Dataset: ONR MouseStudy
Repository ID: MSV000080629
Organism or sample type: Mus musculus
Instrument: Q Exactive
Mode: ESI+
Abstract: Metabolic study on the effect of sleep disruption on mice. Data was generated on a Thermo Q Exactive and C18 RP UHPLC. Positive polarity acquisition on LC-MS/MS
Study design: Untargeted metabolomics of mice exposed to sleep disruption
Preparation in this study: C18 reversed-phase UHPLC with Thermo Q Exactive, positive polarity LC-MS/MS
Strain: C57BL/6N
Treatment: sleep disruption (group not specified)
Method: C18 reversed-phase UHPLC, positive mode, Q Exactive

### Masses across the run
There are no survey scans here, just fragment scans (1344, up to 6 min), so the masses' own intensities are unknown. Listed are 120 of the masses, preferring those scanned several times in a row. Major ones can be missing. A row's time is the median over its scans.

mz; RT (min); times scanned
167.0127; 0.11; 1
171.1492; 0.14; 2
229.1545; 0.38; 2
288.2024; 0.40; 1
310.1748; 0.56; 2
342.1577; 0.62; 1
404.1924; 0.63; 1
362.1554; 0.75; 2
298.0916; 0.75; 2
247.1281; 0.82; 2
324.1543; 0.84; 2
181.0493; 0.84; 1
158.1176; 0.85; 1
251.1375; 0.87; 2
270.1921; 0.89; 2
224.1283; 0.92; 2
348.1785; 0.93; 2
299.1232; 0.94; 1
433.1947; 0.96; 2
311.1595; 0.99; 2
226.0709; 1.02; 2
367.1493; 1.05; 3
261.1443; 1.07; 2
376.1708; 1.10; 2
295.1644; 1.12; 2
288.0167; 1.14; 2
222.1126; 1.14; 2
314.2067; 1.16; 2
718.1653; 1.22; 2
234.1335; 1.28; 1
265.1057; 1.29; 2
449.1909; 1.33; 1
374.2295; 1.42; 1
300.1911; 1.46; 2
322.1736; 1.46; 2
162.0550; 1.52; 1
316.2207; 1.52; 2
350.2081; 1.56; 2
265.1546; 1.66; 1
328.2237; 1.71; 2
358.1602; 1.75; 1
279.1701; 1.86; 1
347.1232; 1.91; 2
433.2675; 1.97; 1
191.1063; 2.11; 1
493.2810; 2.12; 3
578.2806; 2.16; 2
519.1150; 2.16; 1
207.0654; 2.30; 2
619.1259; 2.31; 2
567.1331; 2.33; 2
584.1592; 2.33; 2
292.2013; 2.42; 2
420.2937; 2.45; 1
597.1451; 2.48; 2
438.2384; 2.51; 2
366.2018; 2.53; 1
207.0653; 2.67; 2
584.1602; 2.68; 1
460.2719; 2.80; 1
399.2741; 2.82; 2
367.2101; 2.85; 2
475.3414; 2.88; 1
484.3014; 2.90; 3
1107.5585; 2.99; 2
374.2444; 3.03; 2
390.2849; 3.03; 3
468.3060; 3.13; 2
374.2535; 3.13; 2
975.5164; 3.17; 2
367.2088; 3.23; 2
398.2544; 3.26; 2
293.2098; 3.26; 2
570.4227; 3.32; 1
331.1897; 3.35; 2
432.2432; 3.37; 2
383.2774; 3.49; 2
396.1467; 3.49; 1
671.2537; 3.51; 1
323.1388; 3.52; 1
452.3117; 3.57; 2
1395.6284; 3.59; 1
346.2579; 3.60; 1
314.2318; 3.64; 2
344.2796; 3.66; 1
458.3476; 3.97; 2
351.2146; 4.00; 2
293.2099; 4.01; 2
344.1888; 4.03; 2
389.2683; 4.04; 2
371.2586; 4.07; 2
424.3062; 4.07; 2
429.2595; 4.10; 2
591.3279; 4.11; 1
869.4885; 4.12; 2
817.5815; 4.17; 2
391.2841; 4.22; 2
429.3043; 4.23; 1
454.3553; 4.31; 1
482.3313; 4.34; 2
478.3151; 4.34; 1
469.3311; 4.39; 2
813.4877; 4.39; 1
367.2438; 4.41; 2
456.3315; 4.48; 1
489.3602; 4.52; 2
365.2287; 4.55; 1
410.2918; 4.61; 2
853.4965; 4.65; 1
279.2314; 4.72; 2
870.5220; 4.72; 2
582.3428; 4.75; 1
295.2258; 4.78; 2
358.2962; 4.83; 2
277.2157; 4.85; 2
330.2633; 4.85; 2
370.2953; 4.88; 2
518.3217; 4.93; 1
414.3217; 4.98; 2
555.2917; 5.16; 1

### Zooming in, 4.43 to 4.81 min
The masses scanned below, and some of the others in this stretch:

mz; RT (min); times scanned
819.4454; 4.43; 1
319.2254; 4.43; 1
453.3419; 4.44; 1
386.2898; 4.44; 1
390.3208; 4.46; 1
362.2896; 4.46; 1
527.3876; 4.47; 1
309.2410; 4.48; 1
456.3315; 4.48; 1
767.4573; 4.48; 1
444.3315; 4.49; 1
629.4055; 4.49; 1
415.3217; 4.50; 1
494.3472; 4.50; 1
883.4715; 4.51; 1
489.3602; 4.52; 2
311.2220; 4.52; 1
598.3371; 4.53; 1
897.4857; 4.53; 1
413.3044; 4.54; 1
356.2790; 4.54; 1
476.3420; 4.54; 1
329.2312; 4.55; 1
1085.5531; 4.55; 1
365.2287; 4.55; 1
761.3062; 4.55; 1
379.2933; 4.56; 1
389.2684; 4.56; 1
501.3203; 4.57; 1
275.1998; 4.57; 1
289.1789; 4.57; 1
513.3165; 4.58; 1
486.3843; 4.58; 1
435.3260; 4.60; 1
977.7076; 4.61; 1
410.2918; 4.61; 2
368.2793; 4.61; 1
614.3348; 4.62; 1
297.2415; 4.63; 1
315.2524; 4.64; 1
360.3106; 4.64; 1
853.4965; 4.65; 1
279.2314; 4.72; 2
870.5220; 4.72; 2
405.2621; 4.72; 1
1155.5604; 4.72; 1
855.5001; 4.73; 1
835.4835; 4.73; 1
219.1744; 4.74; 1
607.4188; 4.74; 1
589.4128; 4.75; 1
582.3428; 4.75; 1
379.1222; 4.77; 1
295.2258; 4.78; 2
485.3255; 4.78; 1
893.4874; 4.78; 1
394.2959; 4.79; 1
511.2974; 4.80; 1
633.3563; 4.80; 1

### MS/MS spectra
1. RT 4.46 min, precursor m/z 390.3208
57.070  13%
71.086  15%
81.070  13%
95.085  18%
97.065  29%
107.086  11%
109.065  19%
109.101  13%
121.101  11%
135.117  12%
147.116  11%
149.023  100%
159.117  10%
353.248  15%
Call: Ion C21H44NO5+, likely [M+NH4]+ of C21H40O5; structure open. A better scan would help confirm this. (p = 0.86).
Fragment ions: 57.070 C4H9+; 71.086 C5H11+; 81.070 C6H9+; 95.085 C7H11+; 97.065 C6H9O+; 107.086 C8H11+; 109.065 C7H9O+; 109.101 C8H13+; 121.101 C9H13+; 135.117 C10H15+; 147.116 C11H15+; 159.117 C12H15+

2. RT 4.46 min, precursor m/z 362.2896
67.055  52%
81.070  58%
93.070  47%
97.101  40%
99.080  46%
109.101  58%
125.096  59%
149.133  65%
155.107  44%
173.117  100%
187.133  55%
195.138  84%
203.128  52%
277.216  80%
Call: Ion C19H40NO5+, likely [M+NH4]+ of C19H36O5; structure open. (p = 0.98). Class: Fatty Acyls.
Fragment ions: 67.055 C5H7+; 81.070 C6H9+; 93.070 C7H9+; 97.101 C7H13+; 99.080 C6H11O+; 109.101 C8H13+; 125.096 C8H13O+; 149.133 C11H17+; 155.107 C9H15O2+; 173.117 C9H17O3+; 187.133 C10H19O3+; 195.138 C12H19O2+; 203.128 C10H19O4+; 277.216 C18H29O2+

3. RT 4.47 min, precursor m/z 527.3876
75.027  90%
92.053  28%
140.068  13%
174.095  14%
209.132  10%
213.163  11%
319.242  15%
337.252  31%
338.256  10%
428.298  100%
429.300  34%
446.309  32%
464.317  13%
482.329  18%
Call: Ion C29H55N2O4S+, likely [M+NH4]+ of C29H51NO4S; structure open. (p = 0.73). Class: Steroids and steroid derivatives.
Fragment ions: 75.027 C3H7S+; 92.053 C3H10NS+; 174.095 C8H16NOS+; 213.163 C16H21+; 319.242 C16H35N2O2S+; 337.252 C16H37N2O3S+; 428.298 C27H42NOS+; 446.309 C27H44NO2S+; 482.329 C27H48NO4S+ (loss of C2H7N)

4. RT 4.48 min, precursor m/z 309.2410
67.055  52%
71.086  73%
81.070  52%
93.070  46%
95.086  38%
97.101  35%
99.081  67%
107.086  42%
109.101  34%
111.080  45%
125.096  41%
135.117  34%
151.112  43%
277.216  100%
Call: Appears at about the same time as scan 2, and together they fit one molecule, C19H36O5, as [M+NH4]+ there and [M+H-2H2O]+ here. That would make the ion C19H33O3+.
Fragment ions: 67.055 C5H7+; 71.086 C5H11+; 81.070 C6H9+; 93.070 C7H9+; 95.086 C7H11+; 97.101 C7H13+; 99.081 C6H11O+; 107.086 C8H11+; 109.101 C8H13+; 111.080 C7H11O+; 125.096 C8H13O+; 135.117 C10H15+; 151.112 C10H15O+; 277.216 C18H29O2+ (loss of CH4O)

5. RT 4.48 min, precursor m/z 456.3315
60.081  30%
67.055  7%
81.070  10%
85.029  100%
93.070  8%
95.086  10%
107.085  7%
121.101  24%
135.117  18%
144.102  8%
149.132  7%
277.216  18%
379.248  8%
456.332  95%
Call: CAR 18:2;O2, C25H45NO6, [M+H]+; acylcarnitine by its class-specific fragments.
Fragment ions: 60.081 C3H10N+; 67.055 C5H7+; 81.070 C6H9+; 85.029 C4H5O2+; 93.070 C7H9+; 95.086 C7H11+; 107.085 C8H11+; 121.101 C9H13+; 135.117 C10H15+; 144.102 C7H14NO2+; 149.132 C11H17+; 277.216 C18H29O2+; 379.248 C22H35O5+; 456.332 C25H46NO6+ (precursor)

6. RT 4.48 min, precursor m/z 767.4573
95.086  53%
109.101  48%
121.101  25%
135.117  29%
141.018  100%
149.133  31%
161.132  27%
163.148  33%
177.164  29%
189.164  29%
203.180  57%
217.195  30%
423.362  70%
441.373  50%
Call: Likely Soyasaponin IV, CC1(C)CC(O)C2(C)CCC3(C)C(=CCC4C5(C)CCC(OC6OC(C(=O)O)C(O)C(O)C6OC6OCC(O)C(O)C6O)C(C)(CO)C5CCC43C)C2C1 or a close isomer (C41H66O13, [M+H]+). (p = 0.89).
Candidates for C41H66O13 [M+H]+, with the chance of each: Soyasaponin IV, CC1(C)CC(O)C2(C)CCC3(C)C(=CCC4C5(C)CCC(OC6OC(C(=O)O)C(O)C(O)C6OC6OCC(O)C(O)C6O)C(C)(CO)C5CCC43C)C2C1 (18%); not listed (82%)
Fragment ions: 95.086 C7H11+; 109.101 C8H13+; 121.101 C9H13+; 135.117 C10H15+; 141.018 C6H5O4+; 149.133 C11H17+; 161.132 C12H17+; 163.148 C12H19+; 177.164 C13H21+; 189.164 C14H21+; 203.180 C15H23+; 217.195 C16H25+; 423.362 C30H47O+; 441.373 C30H49O2+

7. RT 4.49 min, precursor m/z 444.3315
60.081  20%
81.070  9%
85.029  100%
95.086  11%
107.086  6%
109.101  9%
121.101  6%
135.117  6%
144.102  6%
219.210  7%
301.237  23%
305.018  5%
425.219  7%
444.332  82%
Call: Lipid: CAR 17:1;O2 (C24H45NO6, [M+H]+).
Fragment ions: 60.081 C3H10N+; 81.070 C6H9+; 85.029 C4H5O2+; 95.086 C7H11+; 107.086 C8H11+; 109.101 C8H13+; 121.101 C9H13+; 135.117 C10H15+; 144.102 C7H14NO2+; 219.210 C16H27+; 301.237 C17H33O4+; 444.332 C24H46NO6+ (precursor)

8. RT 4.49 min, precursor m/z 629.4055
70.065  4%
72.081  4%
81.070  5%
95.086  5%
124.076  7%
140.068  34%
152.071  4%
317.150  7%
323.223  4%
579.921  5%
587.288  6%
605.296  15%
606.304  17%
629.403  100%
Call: Fragments with one fitting formula: 95.086 C7H11+, 81.070 C6H9+, 72.081 C4H10N+, 70.065 C4H8N+.

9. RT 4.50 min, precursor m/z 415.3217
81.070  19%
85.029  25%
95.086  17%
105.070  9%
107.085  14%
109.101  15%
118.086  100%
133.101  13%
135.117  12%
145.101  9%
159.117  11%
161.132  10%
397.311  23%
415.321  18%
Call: The ion is C27H43O3+. (p = 0.97).
Fragment ions: 81.070 C6H9+; 85.029 C4H5O2+; 95.086 C7H11+; 105.070 C8H9+; 107.085 C8H11+; 109.101 C8H13+; 133.101 C10H13+; 135.117 C10H15+; 145.101 C11H13+; 159.117 C12H15+; 161.132 C12H17+; 397.311 C27H41O2+ (loss of H2O); 415.321 C27H43O3+ (precursor)

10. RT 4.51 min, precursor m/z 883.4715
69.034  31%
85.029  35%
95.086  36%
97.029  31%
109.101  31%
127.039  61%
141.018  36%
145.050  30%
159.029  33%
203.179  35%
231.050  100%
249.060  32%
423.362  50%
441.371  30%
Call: The ion is C45H71O17+. (p = 0.95).
Fragment ions: 69.034 C4H5O+; 85.029 C4H5O2+; 95.086 C7H11+; 97.029 C5H5O2+; 109.101 C8H13+; 127.039 C6H7O3+; 141.018 C6H5O4+; 145.050 C6H9O4+; 159.029 C6H7O5+; 203.179 C15H23+; 231.050 C9H11O7+; 249.060 C9H13O8+; 423.362 C30H47O+; 441.371 C30H49O2+

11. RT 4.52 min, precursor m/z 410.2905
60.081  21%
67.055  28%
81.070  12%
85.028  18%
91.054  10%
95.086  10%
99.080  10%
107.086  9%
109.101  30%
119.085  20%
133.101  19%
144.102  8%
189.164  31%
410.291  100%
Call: [M+H]+ of CAR 16:3;O, C23H39NO5 (rule-based lipid annotation).
Fragment ions: 60.081 C3H10N+; 67.055 C5H7+; 81.070 C6H9+; 85.028 C4H5O2+; 91.054 C7H7+; 95.086 C7H11+; 99.080 C6H11O+; 107.086 C8H11+; 109.101 C8H13+; 119.085 C9H11+; 133.101 C10H13+; 144.102 C7H14NO2+; 189.164 C14H21+; 410.291 C23H40NO5+ (precursor)

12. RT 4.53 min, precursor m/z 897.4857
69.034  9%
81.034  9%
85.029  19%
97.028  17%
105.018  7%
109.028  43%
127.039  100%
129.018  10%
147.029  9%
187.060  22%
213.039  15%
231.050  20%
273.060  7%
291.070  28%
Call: The ion is C46H73O17+. (p = 0.95).
Fragment ions: 69.034 C4H5O+; 81.034 C5H5O+; 85.029 C4H5O2+; 97.028 C5H5O2+; 105.018 C3H5O4+; 109.028 C6H5O2+; 127.039 C6H7O3+; 129.018 C5H5O4+; 147.029 C5H7O5+; 187.060 C8H11O5+; 213.039 C9H9O6+; 231.050 C9H11O7+; 273.060 C11H13O8+; 291.070 C11H15O9+

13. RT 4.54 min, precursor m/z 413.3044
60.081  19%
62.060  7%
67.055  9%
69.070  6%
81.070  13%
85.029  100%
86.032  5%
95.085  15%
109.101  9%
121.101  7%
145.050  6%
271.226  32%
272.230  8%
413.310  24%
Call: Ion formula probably C27H41O3+. A better scan would help confirm this. (p = 0.90).
Fragment ions: 67.055 C5H7+; 69.070 C5H9+; 81.070 C6H9+; 85.029 C4H5O2+; 95.085 C7H11+; 109.101 C8H13+; 121.101 C9H13+; 271.226 C16H31O3+; 413.310 C27H41O3+ (precursor)

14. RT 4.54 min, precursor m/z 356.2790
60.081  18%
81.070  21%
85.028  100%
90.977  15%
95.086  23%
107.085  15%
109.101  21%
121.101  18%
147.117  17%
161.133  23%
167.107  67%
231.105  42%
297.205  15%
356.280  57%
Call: CAR 13:1, C20H37NO4, [M+H]+; acylcarnitine by its class-specific fragments.
Fragment ions: 60.081 C3H10N+; 81.070 C6H9+; 85.028 C4H5O2+; 95.086 C7H11+; 107.085 C8H11+; 109.101 C8H13+; 121.101 C9H13+; 147.117 C11H15+; 161.133 C12H17+; 167.107 C10H15O2+; 297.205 C17H29O4+ (loss of C3H9N); 356.280 C20H38NO4+ (precursor)

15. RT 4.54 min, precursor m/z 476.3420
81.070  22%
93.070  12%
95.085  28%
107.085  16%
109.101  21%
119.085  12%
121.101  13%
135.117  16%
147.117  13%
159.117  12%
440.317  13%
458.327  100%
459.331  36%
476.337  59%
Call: Fragments with one fitting formula: 159.117 C12H15+, 147.117 C11H15+, 135.117 C10H15+, 121.101 C9H13+, 119.085 C9H11+, 109.101 C8H13+, 107.085 C8H11+, 95.085 C7H11+, 93.070 C7H9+, 81.070 C6H9+.

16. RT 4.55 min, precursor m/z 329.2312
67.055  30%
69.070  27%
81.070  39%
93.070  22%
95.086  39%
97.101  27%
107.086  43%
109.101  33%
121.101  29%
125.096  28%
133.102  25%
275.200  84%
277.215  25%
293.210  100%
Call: Tentatively the lipid FA 18:2;O3 (C18H32O5, [M+H]+). (p = 0.55).
Fragment ions: 67.055 C5H7+; 69.070 C5H9+; 81.070 C6H9+; 93.070 C7H9+; 95.086 C7H11+; 97.101 C7H13+; 107.086 C8H11+; 109.101 C8H13+; 121.101 C9H13+; 125.096 C8H13O+; 133.102 C10H13+; 275.200 C18H27O2+ (loss of 3 H2O); 293.210 C18H29O3+ (loss of 2 H2O)

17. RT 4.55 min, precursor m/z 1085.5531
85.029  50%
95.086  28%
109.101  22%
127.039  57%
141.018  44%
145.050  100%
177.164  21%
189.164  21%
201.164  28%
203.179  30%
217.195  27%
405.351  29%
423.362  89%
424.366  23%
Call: The ion is C54H85O22+. (p = 0.98).
Fragment ions: 85.029 C4H5O2+; 95.086 C7H11+; 109.101 C8H13+; 127.039 C6H7O3+; 141.018 C6H5O4+; 145.050 C6H9O4+; 177.164 C13H21+; 189.164 C14H21+; 201.164 C15H21+; 203.179 C15H23+; 217.195 C16H25+; 405.351 C30H45+; 423.362 C30H47O+

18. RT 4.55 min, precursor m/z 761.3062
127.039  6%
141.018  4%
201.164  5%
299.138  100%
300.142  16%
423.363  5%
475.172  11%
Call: [M+H]+ of C39H44N4O12; a weak lead is Bilirubin glucuronide, C=CC1=C(C)C(=Cc2[nH]c(Cc3[nH]c(C=C4NC(=O)C(C)=C4C=C)c(C)c3CCC(=O)O)c(CCC(=O)OC3OC(C(=O)O)C(O)C(O)C3O)c2C)NC1=O or something close to it. (p = 0.52). Class: Tetrapyrroles and derivatives.
Candidates for C39H44N4O12 [M+H]+, with the chance of each: Bilirubin glucuronide, C=CC1=C(C)C(=Cc2[nH]c(Cc3[nH]c(C=C4NC(=O)C(C)=C4C=C)c(C)c3CCC(=O)O)c(CCC(=O)OC3OC(C(=O)O)C(O)C(O)C3O)c2C)NC1=O (23%); mono(glucosyluronic acid)bilirubin, C=CC1=C(C)C(=Cc2[nH]c(Cc3[nH]c(C=C4NC(=O)C(C)=C4C=C)c(C)c3CCC(=O)OC3OC(C(=O)O)C(O)C(O)C3O)c(CCC(=O)O)c2C)NC1=O (21%); C=CC1=C(C)C(=Cc2[nH]c(Cc3[nH]c(C=C4NC(=O)C(C)=C4C=C)c(C)c3CCC(=O)O)c(CCC(=O)OC3C(O)C(O)OC(C(=O)O)C3O)c2C)NC1=O (3%); C=CC1=C(C)C(=Cc2[nH]c(Cc3[nH]c(C=C4NC(=O)C(C)=C4C=C)c(C)c3CCC(=O)O)c(CCC(=O)OC3C(O)OC(C(=O)O)C(O)C3O)c2C)NC1=O (3%); not listed (50%)
Fragment ions: 127.039 C6H7O3+; 141.018 C6H5O4+; 201.164 C15H21+; 299.138 C17H19N2O3+; 475.172 C23H27N2O9+

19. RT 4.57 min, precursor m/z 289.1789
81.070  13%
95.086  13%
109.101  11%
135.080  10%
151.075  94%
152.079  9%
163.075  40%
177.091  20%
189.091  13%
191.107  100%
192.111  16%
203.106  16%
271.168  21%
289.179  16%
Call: The ion is C18H25O3+. (p = 0.99).
Fragment ions: 81.070 C6H9+; 95.086 C7H11+; 109.101 C8H13+; 135.080 C9H11O+; 151.075 C9H11O2+; 163.075 C10H11O2+; 177.091 C11H13O2+; 189.091 C12H13O2+; 191.107 C12H15O2+ (loss of C6H10O); 203.106 C13H15O2+ (loss of C5H10O); 271.168 C18H23O2+ (loss of H2O); 289.179 C18H25O3+ (precursor)

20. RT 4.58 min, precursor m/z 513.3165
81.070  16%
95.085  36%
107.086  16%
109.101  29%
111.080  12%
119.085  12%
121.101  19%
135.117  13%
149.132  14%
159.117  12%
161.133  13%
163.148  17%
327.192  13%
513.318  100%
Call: Ion C29H46NaO6+, likely [M+Na]+ of C29H46O6; structure open. (p = 0.92).
Candidates for C29H46O6 [M+Na]+, with the chance of each: C=C(C)C(CC(O)C(C)(O)C1CCC2C3=CC(=O)C4CC(O)C(O)CC4(C)C3CCC21C)C(C)O (11%); not listed (89%)
Fragment ions: 81.070 C6H9+; 95.085 C7H11+; 107.086 C8H11+; 109.101 C8H13+; 111.080 C7H11O+; 119.085 C9H11+; 121.101 C9H13+; 135.117 C10H15+; 149.132 C11H17+; 159.117 C12H15+; 161.133 C12H17+; 163.148 C12H19+; 327.192 C19H28NaO3+; 513.318 C29H46NaO6+ (precursor)

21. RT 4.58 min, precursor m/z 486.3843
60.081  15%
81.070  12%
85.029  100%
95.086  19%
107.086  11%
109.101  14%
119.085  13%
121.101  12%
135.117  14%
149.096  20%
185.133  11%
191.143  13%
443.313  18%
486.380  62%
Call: Fragments with one fitting formula: 149.096 C10H13O+, 135.117 C10H15+, 121.101 C9H13+, 119.085 C9H11+, 109.101 C8H13+, 107.086 C8H11+, 95.086 C7H11+, 85.029 C4H5O2+, 81.070 C6H9+, 60.081 C3H10N+.

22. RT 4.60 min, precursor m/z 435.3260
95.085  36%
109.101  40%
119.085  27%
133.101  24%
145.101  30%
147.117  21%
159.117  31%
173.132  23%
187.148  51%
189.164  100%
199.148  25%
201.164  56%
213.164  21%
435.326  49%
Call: The ion is C30H43O2+. (p = 1.00).
Fragment ions: 95.085 C7H11+; 109.101 C8H13+; 119.085 C9H11+; 133.101 C10H13+; 145.101 C11H13+; 147.117 C11H15+; 159.117 C12H15+; 173.132 C13H17+; 187.148 C14H19+; 189.164 C14H21+; 199.148 C15H19+; 201.164 C15H21+; 213.164 C16H21+; 435.326 C30H43O2+ (precursor)

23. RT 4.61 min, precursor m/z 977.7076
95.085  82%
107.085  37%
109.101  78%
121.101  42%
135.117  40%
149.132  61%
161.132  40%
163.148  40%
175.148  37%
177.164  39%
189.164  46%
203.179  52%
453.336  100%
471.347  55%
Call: The ion is C60H97O10+. (p = 0.93).
Fragment ions: 95.085 C7H11+; 107.085 C8H11+; 109.101 C8H13+; 121.101 C9H13+; 135.117 C10H15+; 149.132 C11H17+; 161.132 C12H17+; 163.148 C12H19+; 175.148 C13H19+; 177.164 C13H21+; 189.164 C14H21+; 203.179 C15H23+; 453.336 C30H45O3+; 471.347 C30H47O4+

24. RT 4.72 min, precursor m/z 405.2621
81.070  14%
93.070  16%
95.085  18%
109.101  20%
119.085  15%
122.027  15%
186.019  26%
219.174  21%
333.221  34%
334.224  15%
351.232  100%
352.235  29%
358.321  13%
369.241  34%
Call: Ion C24H37O5+, likely [M+H]+ of C24H36O5; structure open. (p = 0.89). Class: Steroids and steroid derivatives.
Candidates for C24H36O5 [M+H]+, with the chance of each: 6,7-diketolithocholic acid, CC(CCC(=O)O)C1CCC2C3C(=O)C(=O)C4CC(O)CCC4(C)C3CCC12C (7%); 2beta,3beta-Dihydroxy-6-oxo-5alpha-chol-7-en-24-oic acid, CC(CCC(=O)O)C1CCC2C3=CC(=O)C4CC(O)C(O)CC4(C)C3CCC21C (4%); not listed (89%)
Fragment ions: 81.070 C6H9+; 93.070 C7H9+; 95.085 C7H11+; 109.101 C8H13+; 119.085 C9H11+; 219.174 C15H23O+; 333.221 C24H29O+; 351.232 C24H31O2+ (loss of 3 H2O); 369.241 C24H33O3+ (loss of 2 H2O)

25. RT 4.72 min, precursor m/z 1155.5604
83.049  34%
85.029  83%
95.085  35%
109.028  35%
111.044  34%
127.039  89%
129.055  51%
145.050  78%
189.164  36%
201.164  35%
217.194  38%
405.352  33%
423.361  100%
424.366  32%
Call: Fragments with one fitting formula: 129.055 C6H9O3+, 127.039 C6H7O3+, 95.085 C7H11+, 85.029 C4H5O2+, 83.049 C5H7O+.

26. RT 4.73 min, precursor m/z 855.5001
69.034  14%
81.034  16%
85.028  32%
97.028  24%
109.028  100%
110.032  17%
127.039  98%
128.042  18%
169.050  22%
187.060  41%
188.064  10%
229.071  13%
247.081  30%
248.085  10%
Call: Ion formula probably C45H73O15+. What was isolated is the M+2 isotope of that ion. (p = 0.72)

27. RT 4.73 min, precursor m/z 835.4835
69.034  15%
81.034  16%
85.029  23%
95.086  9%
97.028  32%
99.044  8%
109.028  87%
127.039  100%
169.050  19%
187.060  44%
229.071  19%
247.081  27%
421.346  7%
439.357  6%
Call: Ion C45H71O14+, likely [M+H]+ of C45H70O14; structure open. (p = 0.84).
Fragment ions: 69.034 C4H5O+; 81.034 C5H5O+; 85.029 C4H5O2+; 95.086 C7H11+; 97.028 C5H5O2+; 99.044 C5H7O2+; 109.028 C6H5O2+; 127.039 C6H7O3+; 169.050 C8H9O4+; 187.060 C8H11O5+; 229.071 C10H13O6+; 247.081 C10H15O7+; 421.346 C30H45O+; 439.357 C30H47O2+

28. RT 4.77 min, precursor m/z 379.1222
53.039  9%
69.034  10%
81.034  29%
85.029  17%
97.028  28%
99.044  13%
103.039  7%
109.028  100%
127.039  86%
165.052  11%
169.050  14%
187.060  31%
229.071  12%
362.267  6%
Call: Ion C15H23O11+, likely [M+H]+ of C15H22O11; structure open. (p = 0.84).
Fragment ions: 53.039 C4H5+; 69.034 C4H5O+; 81.034 C5H5O+; 85.029 C4H5O2+; 97.028 C5H5O2+; 99.044 C5H7O2+; 103.039 C4H7O3+; 109.028 C6H5O2+; 127.039 C6H7O3+; 169.050 C8H9O4+; 187.060 C8H11O5+; 229.071 C10H13O6+

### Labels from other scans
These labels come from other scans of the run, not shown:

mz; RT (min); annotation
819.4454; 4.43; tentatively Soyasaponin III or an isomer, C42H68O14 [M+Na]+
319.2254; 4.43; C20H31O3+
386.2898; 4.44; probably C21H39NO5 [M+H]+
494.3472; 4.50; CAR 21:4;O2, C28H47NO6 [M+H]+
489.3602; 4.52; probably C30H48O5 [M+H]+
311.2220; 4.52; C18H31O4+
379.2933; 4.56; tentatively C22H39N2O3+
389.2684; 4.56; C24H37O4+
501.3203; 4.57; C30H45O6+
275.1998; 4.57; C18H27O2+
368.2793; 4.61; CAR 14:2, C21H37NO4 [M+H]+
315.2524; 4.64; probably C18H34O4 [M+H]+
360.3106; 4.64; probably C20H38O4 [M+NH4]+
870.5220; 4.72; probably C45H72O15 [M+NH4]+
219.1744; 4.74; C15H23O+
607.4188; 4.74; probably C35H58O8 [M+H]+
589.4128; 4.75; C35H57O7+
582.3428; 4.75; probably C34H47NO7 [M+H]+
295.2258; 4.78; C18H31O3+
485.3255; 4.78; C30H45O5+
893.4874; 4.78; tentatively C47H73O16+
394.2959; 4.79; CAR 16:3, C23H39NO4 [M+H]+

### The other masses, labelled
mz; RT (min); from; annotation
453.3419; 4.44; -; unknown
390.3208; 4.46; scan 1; probably C21H40O5 [M+NH4]+
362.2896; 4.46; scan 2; probably C19H36O5 [M+NH4]+
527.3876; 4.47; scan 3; probably C29H51NO4S [M+NH4]+
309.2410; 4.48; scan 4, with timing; probably [M+H-2H2O]+ of the molecule that gives 362.2896 (C19H36O5)
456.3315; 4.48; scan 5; CAR 18:2;O2, C25H45NO6 [M+H]+
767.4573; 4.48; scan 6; likely Soyasaponin IV or an isomer, C41H66O13 [M+H]+
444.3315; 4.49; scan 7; CAR 17:1;O2, C24H45NO6 [M+H]+
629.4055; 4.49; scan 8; unknown
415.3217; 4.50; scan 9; C27H43O3+
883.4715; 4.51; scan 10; C45H71O17+
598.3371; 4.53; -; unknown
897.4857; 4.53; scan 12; C46H73O17+
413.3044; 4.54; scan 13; tentatively C27H41O3+
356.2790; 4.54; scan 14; CAR 13:1, C20H37NO4 [M+H]+
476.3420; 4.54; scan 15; unknown
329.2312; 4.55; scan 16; tentatively FA 18:2;O3, C18H32O5 [M+H]+
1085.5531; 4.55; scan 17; C54H85O22+
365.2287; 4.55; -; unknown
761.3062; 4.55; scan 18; tentatively Bilirubin glucuronide or an isomer, C39H44N4O12 [M+H]+
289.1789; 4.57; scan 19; C18H25O3+
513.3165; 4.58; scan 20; probably C29H46O6 [M+Na]+
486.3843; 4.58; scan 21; unknown
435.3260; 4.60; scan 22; C30H43O2+
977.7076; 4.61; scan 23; C60H97O10+
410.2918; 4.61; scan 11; CAR 16:3;O, C23H39NO5 [M+H]+
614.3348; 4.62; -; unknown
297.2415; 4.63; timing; probably [M+H-H2O]+ of the molecule that gives 315.2524 (C18H34O4)
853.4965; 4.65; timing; probably [M+H]+ of the molecule that gives 870.5220 (C45H72O15)
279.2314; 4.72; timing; probably [M+H-2H2O]+ of the molecule that gives 315.2524 (C18H34O4)
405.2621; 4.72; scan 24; probably C24H36O5 [M+H]+
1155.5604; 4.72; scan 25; unknown
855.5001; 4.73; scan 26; perhaps an isotope peak of C45H73O15+
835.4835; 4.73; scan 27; probably C45H70O14 [M+H]+
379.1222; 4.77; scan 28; probably C15H22O11 [M+H]+
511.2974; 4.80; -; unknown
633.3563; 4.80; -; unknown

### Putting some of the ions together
- At 4.46 min, 2 masses probably come from one molecule, C19H36O5: 362.2896 [M+NH4]+ and 309.2410 [M+H-2H2O]+.
- At 4.64 min, 3 masses probably come from one molecule, C18H34O4: 315.2524 [M+H]+, 297.2415 [M+H-H2O]+ and 279.2314 [M+H-2H2O]+.
- At 4.72 min, 2 masses probably come from one molecule, C45H72O15: 870.5220 [M+NH4]+ and 853.4965 [M+H]+.